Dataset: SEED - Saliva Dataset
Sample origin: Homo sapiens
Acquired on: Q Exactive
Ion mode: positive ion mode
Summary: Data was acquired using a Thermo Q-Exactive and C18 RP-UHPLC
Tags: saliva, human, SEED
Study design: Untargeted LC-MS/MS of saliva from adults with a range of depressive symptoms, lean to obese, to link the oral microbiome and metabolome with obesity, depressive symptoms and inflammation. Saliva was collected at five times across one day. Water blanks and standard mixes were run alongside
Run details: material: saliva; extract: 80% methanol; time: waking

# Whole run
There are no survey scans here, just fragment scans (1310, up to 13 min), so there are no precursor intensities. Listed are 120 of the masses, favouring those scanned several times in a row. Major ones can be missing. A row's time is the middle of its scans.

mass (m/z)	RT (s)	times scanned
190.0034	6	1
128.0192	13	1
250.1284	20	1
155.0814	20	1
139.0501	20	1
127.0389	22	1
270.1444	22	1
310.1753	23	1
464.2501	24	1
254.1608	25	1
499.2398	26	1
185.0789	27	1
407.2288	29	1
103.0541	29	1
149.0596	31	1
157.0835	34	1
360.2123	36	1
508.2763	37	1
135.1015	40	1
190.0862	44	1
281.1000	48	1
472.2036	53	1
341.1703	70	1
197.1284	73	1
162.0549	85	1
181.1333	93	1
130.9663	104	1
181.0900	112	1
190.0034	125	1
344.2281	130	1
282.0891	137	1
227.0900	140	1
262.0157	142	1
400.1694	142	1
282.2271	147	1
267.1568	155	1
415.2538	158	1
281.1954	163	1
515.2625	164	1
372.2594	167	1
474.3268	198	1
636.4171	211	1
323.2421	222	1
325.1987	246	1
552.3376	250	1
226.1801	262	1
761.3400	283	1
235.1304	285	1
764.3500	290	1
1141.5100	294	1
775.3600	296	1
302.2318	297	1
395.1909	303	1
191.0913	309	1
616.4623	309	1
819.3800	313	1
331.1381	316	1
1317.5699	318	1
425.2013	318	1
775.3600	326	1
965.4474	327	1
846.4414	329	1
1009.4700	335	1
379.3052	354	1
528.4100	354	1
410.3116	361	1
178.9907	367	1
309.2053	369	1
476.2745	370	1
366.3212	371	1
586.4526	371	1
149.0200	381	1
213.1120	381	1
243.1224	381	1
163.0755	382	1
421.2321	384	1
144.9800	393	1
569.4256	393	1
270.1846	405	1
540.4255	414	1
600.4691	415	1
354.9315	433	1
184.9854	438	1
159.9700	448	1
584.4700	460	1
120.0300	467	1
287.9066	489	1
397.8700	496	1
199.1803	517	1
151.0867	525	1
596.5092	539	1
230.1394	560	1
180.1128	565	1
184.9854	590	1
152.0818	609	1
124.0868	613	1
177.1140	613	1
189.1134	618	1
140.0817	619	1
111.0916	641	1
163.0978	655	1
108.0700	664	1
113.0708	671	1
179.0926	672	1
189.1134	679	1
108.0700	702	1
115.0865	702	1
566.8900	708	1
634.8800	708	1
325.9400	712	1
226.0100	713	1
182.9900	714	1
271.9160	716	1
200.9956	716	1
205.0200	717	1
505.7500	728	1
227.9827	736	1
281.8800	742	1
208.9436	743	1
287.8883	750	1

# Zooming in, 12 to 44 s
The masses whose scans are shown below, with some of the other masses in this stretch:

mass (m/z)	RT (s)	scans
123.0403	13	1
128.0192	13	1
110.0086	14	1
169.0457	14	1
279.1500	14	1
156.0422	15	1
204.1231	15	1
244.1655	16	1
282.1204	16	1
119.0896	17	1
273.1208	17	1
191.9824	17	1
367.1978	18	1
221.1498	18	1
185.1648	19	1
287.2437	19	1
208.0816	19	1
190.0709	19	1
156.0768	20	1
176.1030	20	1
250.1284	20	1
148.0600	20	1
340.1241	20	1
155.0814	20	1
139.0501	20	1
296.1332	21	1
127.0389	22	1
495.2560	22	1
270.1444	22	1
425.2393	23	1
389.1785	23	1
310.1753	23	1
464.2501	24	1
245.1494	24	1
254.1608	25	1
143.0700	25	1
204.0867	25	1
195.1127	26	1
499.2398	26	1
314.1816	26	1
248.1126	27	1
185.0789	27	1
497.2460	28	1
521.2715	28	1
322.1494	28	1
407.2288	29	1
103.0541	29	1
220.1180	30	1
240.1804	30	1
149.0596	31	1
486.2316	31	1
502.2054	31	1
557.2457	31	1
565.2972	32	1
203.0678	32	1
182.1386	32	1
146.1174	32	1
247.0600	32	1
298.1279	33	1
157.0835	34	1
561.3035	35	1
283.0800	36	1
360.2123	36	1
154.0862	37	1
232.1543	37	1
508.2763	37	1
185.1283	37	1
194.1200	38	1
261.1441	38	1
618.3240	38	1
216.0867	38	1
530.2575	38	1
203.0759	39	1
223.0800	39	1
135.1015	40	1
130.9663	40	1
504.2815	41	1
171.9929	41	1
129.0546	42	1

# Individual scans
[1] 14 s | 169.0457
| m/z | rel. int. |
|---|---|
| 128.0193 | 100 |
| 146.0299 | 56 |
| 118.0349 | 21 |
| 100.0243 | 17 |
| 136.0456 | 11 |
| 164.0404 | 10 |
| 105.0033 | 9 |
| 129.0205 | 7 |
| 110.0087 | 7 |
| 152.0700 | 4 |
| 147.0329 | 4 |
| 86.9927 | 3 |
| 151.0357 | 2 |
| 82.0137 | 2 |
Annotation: Probably not a sample metabolite as such: magnesium adduct ion, MgC5H9N2O3+.

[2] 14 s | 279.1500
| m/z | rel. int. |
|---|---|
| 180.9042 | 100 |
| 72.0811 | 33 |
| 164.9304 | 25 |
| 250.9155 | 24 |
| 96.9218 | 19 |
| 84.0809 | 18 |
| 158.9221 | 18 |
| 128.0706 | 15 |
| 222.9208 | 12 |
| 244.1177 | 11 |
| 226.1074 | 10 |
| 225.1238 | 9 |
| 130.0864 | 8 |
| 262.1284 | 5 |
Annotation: Small ions: 130.0864 C6H12NO2+, 128.0706 C6H10NO2+, 84.0809 C5H10N+, 72.0811 C4H10N+. Commonly read as 84.0809 (lysine or pipecolate immonium), though other structures fit.

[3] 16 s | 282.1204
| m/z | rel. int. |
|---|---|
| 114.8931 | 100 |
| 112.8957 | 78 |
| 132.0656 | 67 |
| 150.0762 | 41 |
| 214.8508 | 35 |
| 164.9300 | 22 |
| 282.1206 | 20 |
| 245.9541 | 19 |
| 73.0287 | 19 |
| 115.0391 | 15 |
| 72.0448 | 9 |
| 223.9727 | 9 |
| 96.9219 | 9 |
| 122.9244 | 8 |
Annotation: Best ion formula, uncertain: C11H21KN3O3+. Another ion of the same compound would help confirm this. Much of the strong signal is not assigned to this ion.

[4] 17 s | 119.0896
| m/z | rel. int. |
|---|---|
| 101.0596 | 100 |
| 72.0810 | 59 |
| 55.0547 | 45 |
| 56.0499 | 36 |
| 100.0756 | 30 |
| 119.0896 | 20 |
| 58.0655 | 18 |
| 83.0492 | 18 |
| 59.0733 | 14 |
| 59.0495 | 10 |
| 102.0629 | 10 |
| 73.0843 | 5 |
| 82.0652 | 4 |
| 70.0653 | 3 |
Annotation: No confident match or formula.

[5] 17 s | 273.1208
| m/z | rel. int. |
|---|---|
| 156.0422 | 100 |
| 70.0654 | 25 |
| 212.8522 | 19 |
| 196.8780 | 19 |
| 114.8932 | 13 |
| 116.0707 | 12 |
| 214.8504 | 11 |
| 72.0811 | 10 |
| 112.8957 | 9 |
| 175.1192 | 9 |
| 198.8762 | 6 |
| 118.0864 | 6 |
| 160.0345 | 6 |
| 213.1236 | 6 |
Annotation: Likely formula C10H22N2O4 ([M+K]+, ion C10H22KN2O4+). Another ion of the same compound would help confirm this.
Peak assignments:
  m/z 156.0422 C5H11KNO2+
  m/z 118.0864 C5H12NO2+
  m/z 116.0707 C5H10NO2+
  m/z 72.0811 C4H10N+
  m/z 70.0654 C4H8N+

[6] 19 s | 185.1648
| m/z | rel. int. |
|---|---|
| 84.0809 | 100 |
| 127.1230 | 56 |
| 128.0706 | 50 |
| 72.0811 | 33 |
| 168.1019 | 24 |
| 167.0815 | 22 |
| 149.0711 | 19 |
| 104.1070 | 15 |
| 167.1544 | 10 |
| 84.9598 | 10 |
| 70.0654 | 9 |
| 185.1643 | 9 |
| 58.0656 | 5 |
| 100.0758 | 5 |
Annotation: Composition C10H21N2O+; not identified further. A better scan would help confirm this.
Peak assignments:
  m/z 185.1643 C10H21N2O+ precursor
  m/z 167.1544 C10H19N2+ (loss of H2O)
  m/z 127.1230 C7H15N2+ (loss of C3H6O)
  m/z 104.1070 C5H14NO+ (loss of C5H7N)
  m/z 100.0758 C5H10NO+ (loss of C5H11N)
  m/z 84.0809 C5H10N+
  m/z 72.0811 C4H10N+
  m/z 70.0654 C4H8N+
  m/z 58.0656 C3H8N+

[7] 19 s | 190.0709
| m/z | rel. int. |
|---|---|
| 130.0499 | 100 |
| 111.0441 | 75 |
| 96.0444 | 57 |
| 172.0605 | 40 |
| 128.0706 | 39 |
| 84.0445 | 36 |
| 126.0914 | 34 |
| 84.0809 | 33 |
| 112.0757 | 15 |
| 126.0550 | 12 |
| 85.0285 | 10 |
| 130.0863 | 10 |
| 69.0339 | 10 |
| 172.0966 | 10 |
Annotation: Likely N-acetyl-dl-glutamic acid, CC(=O)NC(CCC(=O)O)C(=O)O (C7H11NO5, [M+H]+).
Candidates for C7H11NO5 [M+H]+, with the chance of each:
  N-acetyl-dl-glutamic acid, CC(=O)NC(CCC(=O)O)C(=O)O 80%
  something else 20%
Peak assignments:
  m/z 172.0605 C7H10NO4+ (loss of H2O)
  m/z 130.0499 C5H8NO3+ (piece *CC(NC(C)=O)C(=O)O)
  m/z 128.0706 C6H10NO2+ (loss of CH2O3)
  m/z 126.0550 C6H8NO2+ (loss of CH2O2 + H2O)
  m/z 112.0757 C6H10NO+ (loss of CH2O4)
  m/z 111.0441 C6H7O2+ (loss of CH5NO3)
  m/z 96.0444 C5H6NO+ (loss of C2H6O4)
  m/z 85.0285 C4H5O2+
  m/z 84.0809 C5H10N+
  m/z 84.0445 C4H6NO+
  m/z 69.0339 C4H5O+

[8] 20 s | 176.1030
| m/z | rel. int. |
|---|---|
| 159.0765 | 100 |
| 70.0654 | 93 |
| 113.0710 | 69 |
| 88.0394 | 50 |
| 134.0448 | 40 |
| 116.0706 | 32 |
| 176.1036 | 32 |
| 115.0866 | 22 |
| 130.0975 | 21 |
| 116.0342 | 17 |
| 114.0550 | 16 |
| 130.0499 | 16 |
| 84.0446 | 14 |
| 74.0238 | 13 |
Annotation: Likely Citrulline, NC(=O)NCCCC(N)C(=O)O (C6H13N3O3, [M+H]+).
Candidates for C6H13N3O3 [M+H]+, with the chance of each:
  Citrulline, NC(=O)NCCCC(N)C(=O)O 80%
  something else 20%
Peak assignments:
  m/z 176.1036 C6H14N3O3+ precursor
  m/z 159.0765 C6H11N2O3+ (loss of NH3)
  m/z 130.0975 C5H12N3O+ (loss of CH2O2)
  m/z 130.0499 C5H8NO3+ (loss of CH6N2)
  m/z 116.0706 C5H10NO2+ (piece *CCCC(N)C(=O)O)
  m/z 116.0342 C4H6NO3+ (loss of C2H8N2)
  m/z 115.0866 C5H11N2O+ (loss of CH3NO2)
  m/z 114.0550 C5H8NO2+ (loss of CH6N2O)
  m/z 113.0710 C5H9N2O+ (loss of CH5NO2)
  m/z 88.0394 C3H6NO2+ (loss of C3H8N2O)
  m/z 84.0446 C4H6NO+ (loss of C2H8N2O2)
  m/z 74.0238 C2H4NO2+
  m/z 70.0654 C4H8N+

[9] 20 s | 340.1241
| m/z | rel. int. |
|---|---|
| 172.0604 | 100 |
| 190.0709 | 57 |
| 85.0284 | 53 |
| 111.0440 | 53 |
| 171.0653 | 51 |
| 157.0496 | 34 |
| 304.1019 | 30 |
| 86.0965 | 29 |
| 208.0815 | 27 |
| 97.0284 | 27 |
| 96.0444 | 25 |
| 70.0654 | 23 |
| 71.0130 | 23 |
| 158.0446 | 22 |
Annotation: Best ion formula, uncertain: C12H22NO10+.
Candidates for C12H18O10 [M+NH4]+, with the chance of each:
  Lepidimoic acid, CC1OC(O)C(OC2OC(C(=O)O)=CC(O)C2O)C(O)C1O 14%
  something else 86%
Peak assignments:
  m/z 304.1019 C12H18NO8+ (loss of 2 H2O)
  m/z 208.0815 C7H14NO6+
  m/z 190.0709 C7H12NO5+
  m/z 172.0604 C7H10NO4+
  m/z 171.0653 C8H11O4+
  m/z 158.0446 C6H8NO4+
  m/z 157.0496 C7H9O4+
  m/z 111.0440 C6H7O2+
  m/z 97.0284 C5H5O2+
  m/z 96.0444 C5H6NO+
  m/z 86.0965 C5H12N+
  m/z 85.0284 C4H5O2+
  m/z 71.0130 C3H3O2+
  m/z 70.0654 C4H8N+

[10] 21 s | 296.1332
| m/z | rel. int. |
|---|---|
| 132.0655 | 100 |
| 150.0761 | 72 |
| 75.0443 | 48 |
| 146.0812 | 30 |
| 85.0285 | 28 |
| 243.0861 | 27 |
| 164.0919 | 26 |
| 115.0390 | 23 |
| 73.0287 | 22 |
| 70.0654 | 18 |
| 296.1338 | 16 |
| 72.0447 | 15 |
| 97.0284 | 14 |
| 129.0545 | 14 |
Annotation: Best ion formula, uncertain: C11H22NO8+.
Peak assignments:
  m/z 296.1338 C11H22NO8+ precursor
  m/z 243.0861 C11H15O6+ (loss of 2 H2O + NH3)
  m/z 164.0919 C6H14NO4+
  m/z 150.0761 C5H12NO4+
  m/z 146.0812 C6H12NO3+
  m/z 132.0655 C5H10NO3+
  m/z 129.0545 C6H9O3+
  m/z 115.0390 C5H7O3+
  m/z 97.0284 C5H5O2+
  m/z 85.0285 C4H5O2+
  m/z 75.0443 C3H7O2+
  m/z 73.0287 C3H5O2+
  m/z 72.0447 C3H6NO+
  m/z 70.0654 C4H8N+

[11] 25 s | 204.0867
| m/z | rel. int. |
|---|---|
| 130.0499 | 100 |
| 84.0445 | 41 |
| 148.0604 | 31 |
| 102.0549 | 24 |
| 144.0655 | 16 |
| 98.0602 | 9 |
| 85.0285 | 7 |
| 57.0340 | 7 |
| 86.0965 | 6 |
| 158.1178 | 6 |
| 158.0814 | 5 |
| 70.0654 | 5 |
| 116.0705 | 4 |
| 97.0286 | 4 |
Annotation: [M+H]+ of C8H13NO5; a weak lead is 2-(propanoylamino)pentanedioic acid, CCC(=O)NC(CCC(=O)O)C(=O)O or something close to it. Class: Carboxylic acids and derivatives.
Candidates for C8H13NO5 [M+H]+, with the chance of each:
  2-(propanoylamino)pentanedioic acid, CCC(=O)NC(CCC(=O)O)C(=O)O 41%
  something else 59%
Peak assignments:
  m/z 158.0814 C7H12NO3+ (loss of CH2O2)
  m/z 148.0604 C5H10NO4+ (loss of C3H4O)
  m/z 144.0655 C6H10NO3+ (loss of C2H4O2)
  m/z 130.0499 C5H8NO3+ (loss of C3H6O2)
  m/z 116.0705 C5H10NO2+ (loss of C3H4O3)
  m/z 102.0549 C4H8NO2+
  m/z 98.0602 C5H8NO+
  m/z 97.0286 C5H5O2+
  m/z 86.0965 C5H12N+
  m/z 85.0285 C4H5O2+
  m/z 84.0445 C4H6NO+
  m/z 70.0654 C4H8N+
  m/z 57.0340 C3H5O+

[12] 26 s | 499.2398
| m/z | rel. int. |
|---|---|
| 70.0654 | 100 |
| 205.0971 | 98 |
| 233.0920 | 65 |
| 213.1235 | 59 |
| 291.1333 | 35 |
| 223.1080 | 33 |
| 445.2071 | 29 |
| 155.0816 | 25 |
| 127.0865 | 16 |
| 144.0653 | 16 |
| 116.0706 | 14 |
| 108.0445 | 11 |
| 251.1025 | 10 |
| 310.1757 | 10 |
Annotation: Tentative formulas, best first: C22H35N4O9+, score 0.20. Precursor loses 3 H2O to 445.2071. Small ions: 155.0816 C7H11N2O2+, 144.0653 C6H10NO3+, 127.0865 C6H11N2O+, 116.0706 C5H10NO2+, 108.0445 C6H6NO+, 70.0654 C4H8N+. Commonly read as 70.0654 (proline immonium), though other structures fit.

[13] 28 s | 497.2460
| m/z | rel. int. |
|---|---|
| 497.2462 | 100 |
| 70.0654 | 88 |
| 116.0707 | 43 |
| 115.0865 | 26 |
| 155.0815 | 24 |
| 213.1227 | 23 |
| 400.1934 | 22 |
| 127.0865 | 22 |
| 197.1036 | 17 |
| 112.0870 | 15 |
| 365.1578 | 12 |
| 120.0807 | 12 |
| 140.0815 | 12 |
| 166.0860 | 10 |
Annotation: Small ions: 155.0815 C7H11N2O2+, 140.0815 C6H10N3O+, 127.0865 C6H11N2O+, 120.0807 C8H10N+, 116.0707 C5H10NO2+, 115.0865 C5H11N2O+, 112.0870 C5H10N3+, 70.0654 C4H8N+. Commonly read as 70.0654 (proline immonium), though other structures fit.

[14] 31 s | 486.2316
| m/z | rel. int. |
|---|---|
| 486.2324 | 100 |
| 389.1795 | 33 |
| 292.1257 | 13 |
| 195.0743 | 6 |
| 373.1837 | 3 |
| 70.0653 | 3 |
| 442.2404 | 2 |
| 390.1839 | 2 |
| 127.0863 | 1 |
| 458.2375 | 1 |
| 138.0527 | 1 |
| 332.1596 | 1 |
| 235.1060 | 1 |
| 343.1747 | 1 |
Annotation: [M+Na]+ of C22H33N5O6; probably NCC(=O)N1CCCC1C(=O)N1CCCC1C(=O)N1CCCC1C(=O)N1CCCC1C(=O)O or a near isomer. Class: Polypeptides.
Peak assignments:
  m/z 486.2324 C22H33N5NaO6+ precursor
  m/z 389.1795 C17H26N4NaO5+ (loss of C5H7NO)
  m/z 373.1837 C17H26N4NaO4+
  m/z 195.0743 C7H12N2NaO3+
  m/z 127.0863 C6H11N2O+
  m/z 70.0653 C4H8N+

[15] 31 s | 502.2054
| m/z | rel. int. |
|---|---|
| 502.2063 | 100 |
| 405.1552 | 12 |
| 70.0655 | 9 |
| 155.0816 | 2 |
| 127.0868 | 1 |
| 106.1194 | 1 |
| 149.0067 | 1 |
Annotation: Elutes with scan 14, and together they fit one molecule, C22H33N5O6, as [M+Na]+ there and [M+K]+ here. Without that clue: Small ions: 155.0816 C7H11N2O2+, 127.0868 C6H11N2O+, 70.0655 C4H8N+. Commonly read as 70.0655 (proline immonium), though other structures fit.

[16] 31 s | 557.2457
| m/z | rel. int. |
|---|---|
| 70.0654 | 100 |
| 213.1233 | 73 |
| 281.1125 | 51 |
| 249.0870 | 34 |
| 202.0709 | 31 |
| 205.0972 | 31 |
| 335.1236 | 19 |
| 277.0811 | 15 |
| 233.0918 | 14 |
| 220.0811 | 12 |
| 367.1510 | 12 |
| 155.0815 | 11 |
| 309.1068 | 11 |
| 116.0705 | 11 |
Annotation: Tentative formulas, best first: C24H37N4O11+, score 0.13. Small ions: 155.0815 C7H11N2O2+, 116.0705 C5H10NO2+, 70.0654 C4H8N+. Commonly read as 70.0654 (proline immonium), though other structures fit.

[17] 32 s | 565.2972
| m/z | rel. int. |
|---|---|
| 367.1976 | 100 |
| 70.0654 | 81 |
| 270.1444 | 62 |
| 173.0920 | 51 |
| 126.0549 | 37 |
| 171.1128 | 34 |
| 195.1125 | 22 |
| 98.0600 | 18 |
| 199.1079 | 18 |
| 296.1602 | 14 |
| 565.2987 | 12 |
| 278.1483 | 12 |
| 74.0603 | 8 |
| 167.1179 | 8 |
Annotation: Tentative formulas, best first: C26H41N6O8+, score 0.09. Small ions: 173.0920 C7H13N2O3+, 171.1128 C8H15N2O2+, 167.1179 C9H15N2O+, 126.0549 C6H8NO2+, 98.0600 C5H8NO+, 74.0603 C3H8NO+, 70.0654 C4H8N+. Commonly read as 70.0654 (proline immonium), though other structures fit.

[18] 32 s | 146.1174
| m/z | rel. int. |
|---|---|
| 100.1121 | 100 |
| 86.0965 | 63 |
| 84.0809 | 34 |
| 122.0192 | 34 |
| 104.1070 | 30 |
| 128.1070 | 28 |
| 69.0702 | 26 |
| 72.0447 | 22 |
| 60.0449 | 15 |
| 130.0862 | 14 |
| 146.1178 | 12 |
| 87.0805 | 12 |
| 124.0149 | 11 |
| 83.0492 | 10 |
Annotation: Composition C7H16NO2+; not identified further.
Peak assignments:
  m/z 146.1178 C7H16NO2+ precursor
  m/z 130.0862 C6H12NO2+ (loss of CH4)
  m/z 128.1070 C7H14NO+ (loss of H2O)
  m/z 104.1070 C5H14NO+ (loss of C2H2O)
  m/z 100.1121 C6H14N+ (loss of CH2O2)
  m/z 87.0805 C5H11O+ (loss of C2H5NO)
  m/z 86.0965 C5H12N+ (loss of C2H4O2)
  m/z 84.0809 C5H10N+ (loss of C2H6O2)
  m/z 83.0492 C5H7O+
  m/z 72.0447 C3H6NO+ (loss of C4H10O)
  m/z 69.0702 C5H9+ (loss of C2H7NO2)
  m/z 60.0449 C2H6NO+ (loss of C5H10O)

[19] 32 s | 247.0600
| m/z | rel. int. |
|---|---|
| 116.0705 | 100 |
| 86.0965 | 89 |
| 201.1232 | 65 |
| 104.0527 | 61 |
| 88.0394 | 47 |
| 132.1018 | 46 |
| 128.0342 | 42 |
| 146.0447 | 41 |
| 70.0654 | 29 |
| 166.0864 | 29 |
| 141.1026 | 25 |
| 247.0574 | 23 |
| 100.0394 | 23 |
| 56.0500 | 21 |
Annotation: Small ions: 128.0342 C5H6NO3+, 116.0705 C5H10NO2+, 100.0394 C4H6NO2+, 88.0394 C3H6NO2+, 86.0965 C5H12N+, 70.0654 C4H8N+, 56.0500 C3H6N+. Commonly read as 86.0965 (leucine or isoleucine immonium), 70.0654 (proline immonium), though other structures fit.

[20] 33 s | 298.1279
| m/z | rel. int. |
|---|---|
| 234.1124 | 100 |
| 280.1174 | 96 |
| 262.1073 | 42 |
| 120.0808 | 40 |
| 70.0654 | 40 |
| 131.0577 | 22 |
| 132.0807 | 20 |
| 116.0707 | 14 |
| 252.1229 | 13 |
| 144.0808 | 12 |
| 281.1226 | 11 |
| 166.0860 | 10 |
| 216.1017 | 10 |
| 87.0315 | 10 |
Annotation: Likely formula C14H19NO6 ([M+H]+, ion C14H20NO6+). Class: Carboxylic acids and derivatives.
Candidates for C14H19NO6 [M+H]+, with the chance of each:
  O=C(O)C(Cc1ccccc1)NCC1(O)OCC(O)C1O 24%
  O=C(O)C(Cc1ccccc1)NCC(=O)C(O)C(O)CO 19%
  something else 57%
Peak assignments:
  m/z 280.1174 C14H18NO5+ (loss of H2O)
  m/z 262.1073 C14H16NO4+ (loss of 2 H2O)
  m/z 252.1229 C13H18NO4+ (loss of CH2O2)
  m/z 234.1124 C13H16NO3+ (loss of CH2O2 + H2O)
  m/z 216.1017 C13H14NO2+
  m/z 166.0860 C9H12NO2+
  m/z 144.0808 C10H10N+
  m/z 132.0807 C9H10N+
  m/z 120.0808 C8H10N+
  m/z 116.0707 C5H10NO2+
  m/z 70.0654 C4H8N+

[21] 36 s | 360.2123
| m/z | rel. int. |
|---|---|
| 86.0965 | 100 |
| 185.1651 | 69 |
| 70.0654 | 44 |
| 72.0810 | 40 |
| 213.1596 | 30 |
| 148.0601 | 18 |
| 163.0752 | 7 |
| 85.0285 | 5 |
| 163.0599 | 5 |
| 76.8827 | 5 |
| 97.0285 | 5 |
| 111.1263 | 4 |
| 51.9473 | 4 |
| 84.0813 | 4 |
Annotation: Likely formula C16H29N3O6 ([M+H]+, ion C16H30N3O6+). Class: Polypeptides.
Candidates for C16H29N3O6 [M+H]+, with the chance of each:
  Ile-Val-Glu, CCC(C)C(N)C(=O)NC(C(=O)NC(CCC(=O)O)C(=O)O)C(C)C 48%
  Leu-Val-Glu, CC(C)CC(N)C(=O)NC(C(=O)NC(CCC(=O)O)C(=O)O)C(C)C 6%
  Val-Ile-Glu, CCC(C)C(NC(=O)C(N)C(C)C)C(=O)NC(CCC(=O)O)C(=O)O 4%
  something else 42%
Peak assignments:
  m/z 213.1596 C11H21N2O2+
  m/z 185.1651 C10H21N2O+
  m/z 163.0752 C10H11O2+
  m/z 163.0599 C6H11O5+
  m/z 148.0601 C5H10NO4+
  m/z 97.0285 C5H5O2+
  m/z 86.0965 C5H12N+
  m/z 85.0285 C4H5O2+
  m/z 84.0813 C5H10N+
  m/z 72.0810 C4H10N+
  m/z 70.0654 C4H8N+

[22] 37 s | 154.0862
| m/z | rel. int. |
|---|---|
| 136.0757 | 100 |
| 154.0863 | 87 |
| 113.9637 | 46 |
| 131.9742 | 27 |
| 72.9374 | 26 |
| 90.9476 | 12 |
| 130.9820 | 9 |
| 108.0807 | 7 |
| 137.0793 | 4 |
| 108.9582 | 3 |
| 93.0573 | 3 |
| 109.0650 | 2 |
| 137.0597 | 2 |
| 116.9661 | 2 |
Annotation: Composition C8H12NO2+; not identified further.

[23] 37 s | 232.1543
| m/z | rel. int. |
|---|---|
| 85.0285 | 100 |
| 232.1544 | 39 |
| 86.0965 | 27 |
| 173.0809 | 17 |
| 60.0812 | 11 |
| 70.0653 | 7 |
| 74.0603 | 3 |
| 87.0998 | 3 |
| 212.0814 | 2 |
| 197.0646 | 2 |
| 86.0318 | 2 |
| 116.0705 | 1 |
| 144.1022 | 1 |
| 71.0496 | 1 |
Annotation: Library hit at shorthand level: CAR 4:0 | C11H22NO4 | [M]+. Compound class: acylcarnitine.
Peak assignments:
  m/z 232.1544 C11H22NO4+ precursor
  m/z 173.0809 C8H13O4+ (loss of C3H9N)
  m/z 144.1022 C7H14NO2+ (loss of C4H8O2)
  m/z 85.0285 C4H5O2+
  m/z 71.0496 C4H7O+
  m/z 60.0812 C3H10N+

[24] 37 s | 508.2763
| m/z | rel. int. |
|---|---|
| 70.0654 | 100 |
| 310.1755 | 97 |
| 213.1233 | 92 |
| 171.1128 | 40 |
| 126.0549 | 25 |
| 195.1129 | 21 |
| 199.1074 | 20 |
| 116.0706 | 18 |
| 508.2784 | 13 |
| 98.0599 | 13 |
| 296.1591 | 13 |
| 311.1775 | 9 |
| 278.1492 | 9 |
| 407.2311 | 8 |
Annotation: [M+H]+ of C24H37N5O7; a weak lead is CC(O)C(N)C(=O)N1CCCC1C(=O)N1CCCC1C(=O)N1CCCC1C(=O)N1CCCC1C(=O)O or something close to it. Class: Polypeptides.
Peak assignments:
  m/z 508.2784 C24H38N5O7+ precursor
  m/z 310.1755 C15H24N3O4+
  m/z 278.1492 C14H20N3O3+
  m/z 213.1233 C10H17N2O3+
  m/z 199.1074 C9H15N2O3+
  m/z 195.1129 C10H15N2O2+
  m/z 171.1128 C8H15N2O2+
  m/z 126.0549 C6H8NO2+
  m/z 116.0706 C5H10NO2+
  m/z 98.0599 C5H8NO+
  m/z 70.0654 C4H8N+

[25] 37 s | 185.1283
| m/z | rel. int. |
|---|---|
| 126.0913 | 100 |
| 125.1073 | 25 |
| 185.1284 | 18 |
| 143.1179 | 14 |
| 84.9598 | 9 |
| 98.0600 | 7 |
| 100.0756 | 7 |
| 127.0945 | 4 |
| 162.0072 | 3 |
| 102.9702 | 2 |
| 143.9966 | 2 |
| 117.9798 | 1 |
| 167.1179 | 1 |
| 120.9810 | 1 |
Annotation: Composition C9H17N2O2+; not identified further.
Peak assignments:
  m/z 185.1284 C9H17N2O2+ precursor
  m/z 143.1179 C7H15N2O+ (loss of C2H2O)
  m/z 126.0913 C7H12NO+ (loss of C2H5NO)
  m/z 125.1073 C7H13N2+ (loss of C2H4O2)
  m/z 100.0756 C5H10NO+ (loss of C4H7NO)
  m/z 98.0600 C5H8NO+ (loss of C4H9NO)

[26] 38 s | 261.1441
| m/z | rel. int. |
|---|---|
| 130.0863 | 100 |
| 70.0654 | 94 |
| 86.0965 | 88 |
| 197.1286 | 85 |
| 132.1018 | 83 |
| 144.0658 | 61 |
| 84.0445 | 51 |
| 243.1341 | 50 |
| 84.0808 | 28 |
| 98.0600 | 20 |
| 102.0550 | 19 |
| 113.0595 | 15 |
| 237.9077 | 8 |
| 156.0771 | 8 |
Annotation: Likely formula C11H20N2O5 ([M+H]+, ion C11H21N2O5+). Class: Carboxylic acids and derivatives.
Candidates for C11H20N2O5 [M+H]+, with the chance of each:
  Glu-Leu, CC(C)CC(NC(=O)C(N)CCC(=O)O)C(=O)O 26%
  glutamylisoleucine, CCC(C)C(NC(=O)C(N)CCC(=O)O)C(=O)O 7%
  something else 67%
Peak assignments:
  m/z 243.1341 C11H19N2O4+ (loss of H2O)
  m/z 197.1286 C10H17N2O2+ (loss of CH2O2 + H2O)
  m/z 144.0658 C6H10NO3+
  m/z 132.1018 C6H14NO2+
  m/z 130.0863 C6H12NO2+
  m/z 113.0595 C6H9O2+
  m/z 102.0550 C4H8NO2+
  m/z 98.0600 C5H8NO+
  m/z 86.0965 C5H12N+
  m/z 84.0808 C5H10N+
  m/z 84.0445 C4H6NO+
  m/z 70.0654 C4H8N+

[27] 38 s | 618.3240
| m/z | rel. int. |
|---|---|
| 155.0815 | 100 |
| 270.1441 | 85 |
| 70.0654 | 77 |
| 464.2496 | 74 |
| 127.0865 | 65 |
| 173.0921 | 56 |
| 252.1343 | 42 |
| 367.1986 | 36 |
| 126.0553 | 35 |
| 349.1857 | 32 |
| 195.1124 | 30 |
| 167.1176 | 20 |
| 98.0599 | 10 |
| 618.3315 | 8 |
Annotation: Likely formula C29H43N7O8 ([M+H]+, ion C29H44N7O8+). Class: Polypeptides.
Candidates for C29H43N7O8 [M+H]+, with the chance of each:
  NCC(=O)N1CCCC1C(=O)N1CCCC1C(=O)N1CCCC1C(=O)N1CCCC1C(=O)N1CCCC1C(=O)NCC(=O)O (in silico) 20%
  something else 80%
Peak assignments:
  m/z 618.3315 C29H44N7O8+ precursor
  m/z 464.2496 C22H34N5O6+
  m/z 367.1986 C17H27N4O5+
  m/z 270.1441 C12H20N3O4+
  m/z 252.1343 C12H18N3O3+
  m/z 195.1124 C10H15N2O2+
  m/z 173.0921 C7H13N2O3+
  m/z 167.1176 C9H15N2O+
  m/z 155.0815 C7H11N2O2+
  m/z 127.0865 C6H11N2O+
  m/z 126.0553 C6H8NO2+
  m/z 98.0599 C5H8NO+
  m/z 70.0654 C4H8N+

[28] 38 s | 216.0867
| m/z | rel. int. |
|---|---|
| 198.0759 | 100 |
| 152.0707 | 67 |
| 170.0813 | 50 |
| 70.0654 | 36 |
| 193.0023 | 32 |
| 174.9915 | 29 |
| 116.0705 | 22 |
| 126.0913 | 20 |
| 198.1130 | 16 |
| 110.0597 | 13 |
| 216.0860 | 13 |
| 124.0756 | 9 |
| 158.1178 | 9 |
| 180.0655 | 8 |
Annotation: Likely formula C9H13NO5 ([M+H]+, ion C9H14NO5+). Class: Carboxylic acids and derivatives.
Peak assignments:
  m/z 216.0860 C9H14NO5+ precursor
  m/z 198.0759 C9H12NO4+ (loss of H2O)
  m/z 180.0655 C9H10NO3+ (loss of 2 H2O)
  m/z 170.0813 C8H12NO3+ (loss of CH2O2)
  m/z 152.0707 C8H10NO2+ (loss of CH2O2 + H2O)
  m/z 126.0913 C7H12NO+ (loss of C2H2O4)
  m/z 124.0756 C7H10NO+ (loss of C2H4O4)
  m/z 116.0705 C5H10NO2+
  m/z 110.0597 C6H8NO+
  m/z 70.0654 C4H8N+

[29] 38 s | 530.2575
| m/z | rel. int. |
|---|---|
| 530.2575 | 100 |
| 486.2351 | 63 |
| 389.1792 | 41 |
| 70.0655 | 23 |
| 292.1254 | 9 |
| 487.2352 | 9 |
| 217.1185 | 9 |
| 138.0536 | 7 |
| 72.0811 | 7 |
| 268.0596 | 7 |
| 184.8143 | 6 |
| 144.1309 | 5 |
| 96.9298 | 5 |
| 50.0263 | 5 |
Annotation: Comes out with scan 24, and together they fit one molecule, C24H37N5O7, as [M+H]+ there and [M+Na]+ here. The ion is then C24H37N5NaO7+.
Peak assignments:
  m/z 530.2575 C24H37N5NaO7+ precursor
  m/z 389.1792 C17H26N4NaO5+
  m/z 292.1254 C9H18N5O6+
  m/z 217.1185 C9H17N2O4+
  m/z 138.0536 C5H6N4O+•
  m/z 72.0811 C4H10N+
  m/z 70.0655 C4H8N+

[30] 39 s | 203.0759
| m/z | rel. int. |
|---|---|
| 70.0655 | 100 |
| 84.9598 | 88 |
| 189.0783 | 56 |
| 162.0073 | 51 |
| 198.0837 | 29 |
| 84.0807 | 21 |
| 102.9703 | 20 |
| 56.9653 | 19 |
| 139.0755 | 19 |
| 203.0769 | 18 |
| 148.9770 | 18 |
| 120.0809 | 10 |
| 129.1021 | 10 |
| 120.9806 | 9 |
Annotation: Unknown.

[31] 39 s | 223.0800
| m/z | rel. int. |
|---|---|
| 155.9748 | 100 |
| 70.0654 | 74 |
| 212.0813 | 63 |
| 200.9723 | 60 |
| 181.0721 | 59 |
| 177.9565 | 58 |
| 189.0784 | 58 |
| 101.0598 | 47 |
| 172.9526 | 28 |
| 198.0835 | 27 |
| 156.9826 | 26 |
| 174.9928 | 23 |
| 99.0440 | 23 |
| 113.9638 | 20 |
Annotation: Small ions: 101.0598 C5H9O2+, 99.0440 C5H7O2+, 70.0654 C4H8N+. Commonly read as 70.0654 (proline immonium), though other structures fit.

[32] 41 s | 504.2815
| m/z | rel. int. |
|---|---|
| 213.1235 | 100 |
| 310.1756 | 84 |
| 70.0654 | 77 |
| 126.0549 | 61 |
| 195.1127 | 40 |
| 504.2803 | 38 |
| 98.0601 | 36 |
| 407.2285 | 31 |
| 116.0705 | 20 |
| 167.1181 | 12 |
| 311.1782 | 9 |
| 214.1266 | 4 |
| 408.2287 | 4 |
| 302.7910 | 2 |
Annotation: [M+H]+ of C25H37N5O6; a weak lead is O=C(O)C1CCCN1C(=O)C1CCCN1C(=O)C1CCCN1C(=O)C1CCCN1C(=O)C1CCCN1 or something close to it.
Candidates for C25H37N5O6 [M+H]+, with the chance of each:
  O=C(O)C1CCCN1C(=O)C1CCCN1C(=O)C1CCCN1C(=O)C1CCCN1C(=O)C1CCCN1 46%
  something else 54%
Peak assignments:
  m/z 504.2803 C25H38N5O6+ precursor
  m/z 407.2285 C20H31N4O5+ (loss of C5H7NO)
  m/z 310.1756 C15H24N3O4+
  m/z 213.1235 C10H17N2O3+
  m/z 195.1127 C10H15N2O2+
  m/z 167.1181 C9H15N2O+
  m/z 126.0549 C6H8NO2+
  m/z 116.0705 C5H10NO2+
  m/z 98.0601 C5H8NO+
  m/z 70.0654 C4H8N+

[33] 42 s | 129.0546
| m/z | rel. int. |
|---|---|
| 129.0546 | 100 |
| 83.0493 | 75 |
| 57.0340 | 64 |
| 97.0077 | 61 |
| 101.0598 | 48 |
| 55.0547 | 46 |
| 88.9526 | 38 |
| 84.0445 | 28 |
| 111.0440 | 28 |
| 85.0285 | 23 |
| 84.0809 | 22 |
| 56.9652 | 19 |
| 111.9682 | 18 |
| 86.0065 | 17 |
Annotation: Precursor loses H2O to 111.0440, CO to 101.0598, CH2O2 to 83.0493, C2H2O3 to 55.0547. Small ions: 111.0440 C6H7O2+, 101.0598 C5H9O2+, 85.0285 C4H5O2+, 84.0445 C4H6NO+, 83.0493 C5H7O+, 57.0340 C3H5O+, 55.0547 C4H7+. Commonly read as 84.0445 (glutamate or glutamine fragment), though other structures fit.

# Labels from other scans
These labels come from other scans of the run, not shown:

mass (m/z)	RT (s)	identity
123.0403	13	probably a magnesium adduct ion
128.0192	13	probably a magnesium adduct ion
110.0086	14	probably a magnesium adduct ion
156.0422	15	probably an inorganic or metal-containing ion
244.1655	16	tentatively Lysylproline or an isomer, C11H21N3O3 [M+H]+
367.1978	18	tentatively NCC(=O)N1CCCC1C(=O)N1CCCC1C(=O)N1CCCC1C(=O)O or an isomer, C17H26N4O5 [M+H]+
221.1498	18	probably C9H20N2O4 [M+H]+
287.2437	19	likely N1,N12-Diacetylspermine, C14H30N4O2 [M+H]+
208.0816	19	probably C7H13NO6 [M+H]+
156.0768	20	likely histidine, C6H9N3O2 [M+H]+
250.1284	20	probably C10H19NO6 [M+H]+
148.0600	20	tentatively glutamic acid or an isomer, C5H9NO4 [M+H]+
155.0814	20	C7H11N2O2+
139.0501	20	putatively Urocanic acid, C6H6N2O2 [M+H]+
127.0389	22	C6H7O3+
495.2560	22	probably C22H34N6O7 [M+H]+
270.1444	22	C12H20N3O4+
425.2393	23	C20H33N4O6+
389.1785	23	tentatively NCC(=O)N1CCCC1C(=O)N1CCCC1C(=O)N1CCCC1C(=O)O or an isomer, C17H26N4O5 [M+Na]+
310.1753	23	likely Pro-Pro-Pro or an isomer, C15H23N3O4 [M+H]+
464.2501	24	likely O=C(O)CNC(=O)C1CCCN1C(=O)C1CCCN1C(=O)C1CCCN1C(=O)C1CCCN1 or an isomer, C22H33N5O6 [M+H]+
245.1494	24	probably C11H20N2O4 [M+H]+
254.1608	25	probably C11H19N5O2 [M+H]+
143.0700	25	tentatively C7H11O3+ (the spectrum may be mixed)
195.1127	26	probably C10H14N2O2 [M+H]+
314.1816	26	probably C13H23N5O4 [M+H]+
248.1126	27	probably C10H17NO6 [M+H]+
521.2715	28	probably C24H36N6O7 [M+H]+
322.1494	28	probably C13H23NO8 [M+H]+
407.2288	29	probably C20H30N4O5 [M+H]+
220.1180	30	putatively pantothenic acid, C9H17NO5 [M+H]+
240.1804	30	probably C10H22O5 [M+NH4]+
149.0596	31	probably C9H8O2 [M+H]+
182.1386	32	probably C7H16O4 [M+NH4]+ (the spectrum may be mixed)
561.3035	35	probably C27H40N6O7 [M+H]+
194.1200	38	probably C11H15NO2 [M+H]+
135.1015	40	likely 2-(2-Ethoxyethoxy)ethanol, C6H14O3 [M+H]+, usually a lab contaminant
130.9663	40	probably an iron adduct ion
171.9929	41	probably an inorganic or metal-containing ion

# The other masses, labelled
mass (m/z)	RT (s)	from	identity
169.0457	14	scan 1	probably a magnesium adduct ion
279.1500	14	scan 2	unknown
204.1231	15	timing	probably [M+H-NH3]+ of the molecule that gives 221.1498 (C9H20N2O4)
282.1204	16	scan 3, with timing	probably [M+K]+ of the molecule that gives 244.1655 (tentatively Lysylproline or an isomer)
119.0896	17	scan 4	unknown
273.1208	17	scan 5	probably C10H22N2O4 [M+K]+
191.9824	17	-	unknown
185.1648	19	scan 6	probably C10H21N2O+
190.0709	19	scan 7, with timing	likely N-acetyl-dl-glutamic acid, C7H11NO5 [M+H]+, though it may just be [M+H-H2O]+ of the molecule that gives 208.0816 (C7H13NO6)
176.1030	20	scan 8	likely Citrulline, C6H13N3O3 [M+H]+
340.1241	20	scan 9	tentatively C12H22NO10+
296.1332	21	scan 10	tentatively C11H22NO8+
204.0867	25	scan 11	tentatively 2-(propanoylamino)pentanedioic acid or an isomer, C8H13NO5 [M+H]+
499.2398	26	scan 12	unknown
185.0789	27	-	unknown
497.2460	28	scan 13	unknown
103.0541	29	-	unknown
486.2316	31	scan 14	likely NCC(=O)N1CCCC1C(=O)N1CCCC1C(=O)N1CCCC1C(=O)N1CCCC1C(=O)O or an isomer, C22H33N5O6 [M+Na]+
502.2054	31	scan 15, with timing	probably [M+K]+ of the molecule that gives 486.2316 (C22H33N5O6)
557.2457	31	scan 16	unknown
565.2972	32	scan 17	unknown
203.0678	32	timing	probably [M+K]+ of the molecule that gives 182.1386 (C7H16O4)
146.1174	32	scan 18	C7H16NO2+
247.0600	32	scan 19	unknown
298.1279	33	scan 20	probably C14H19NO6 [M+H]+
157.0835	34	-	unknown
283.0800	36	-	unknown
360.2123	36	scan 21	probably C16H29N3O6 [M+H]+
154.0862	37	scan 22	probably C8H12NO2+
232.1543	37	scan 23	putatively CAR 4:0, C11H22NO4 [M]+
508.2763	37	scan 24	tentatively CC(O)C(N)C(=O)N1CCCC1C(=O)N1CCCC1C(=O)N1CCCC1C(=O)N1CCCC1C(=O)O or an isomer, C24H37N5O7 [M+H]+
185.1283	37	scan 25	C9H17N2O2+
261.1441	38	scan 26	probably C11H20N2O5 [M+H]+
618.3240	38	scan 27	probably C29H43N7O8 [M+H]+
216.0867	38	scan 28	probably C9H13NO5 [M+H]+
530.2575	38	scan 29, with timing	probably [M+Na]+ of the molecule that gives 508.2763 (C24H37N5O7)
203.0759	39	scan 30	unknown
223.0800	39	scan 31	unknown
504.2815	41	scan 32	tentatively O=C(O)C1CCCN1C(=O)C1CCCN1C(=O)C1CCCN1C(=O)C1CCCN1C(=O)C1CCCN1 or an isomer, C25H37N5O6 [M+H]+
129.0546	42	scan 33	unknown

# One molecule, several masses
- At 16 s, 2 masses probably come from one molecule, tentatively Lysylproline or an isomer (C11H21N3O3): 244.1655 [M+H]+ and 282.1204 [M+K]+.
- At 18 s, 2 masses probably come from one molecule, C9H20N2O4: 221.1498 [M+H]+ and 204.1231 [M+H-NH3]+.
- At 31 s, 2 masses probably come from one molecule, likely NCC(=O)N1CCCC1C(=O)N1CCCC1C(=O)N1CCCC1C(=O)N1CCCC1C(=O)O or an isomer (C22H33N5O6): 486.2316 [M+Na]+ and 502.2054 [M+K]+.
- At 32 s, 2 masses probably come from one molecule, C7H16O4: 182.1386 [M+NH4]+ and 203.0678 [M+K]+.
- At 37 s, 2 masses probably come from one molecule, tentatively CC(O)C(N)C(=O)N1CCCC1C(=O)N1CCCC1C(=O)N1CCCC1C(=O)N1CCCC1C(=O)O or an isomer (C24H37N5O7): 508.2763 [M+H]+ and 530.2575 [M+Na]+.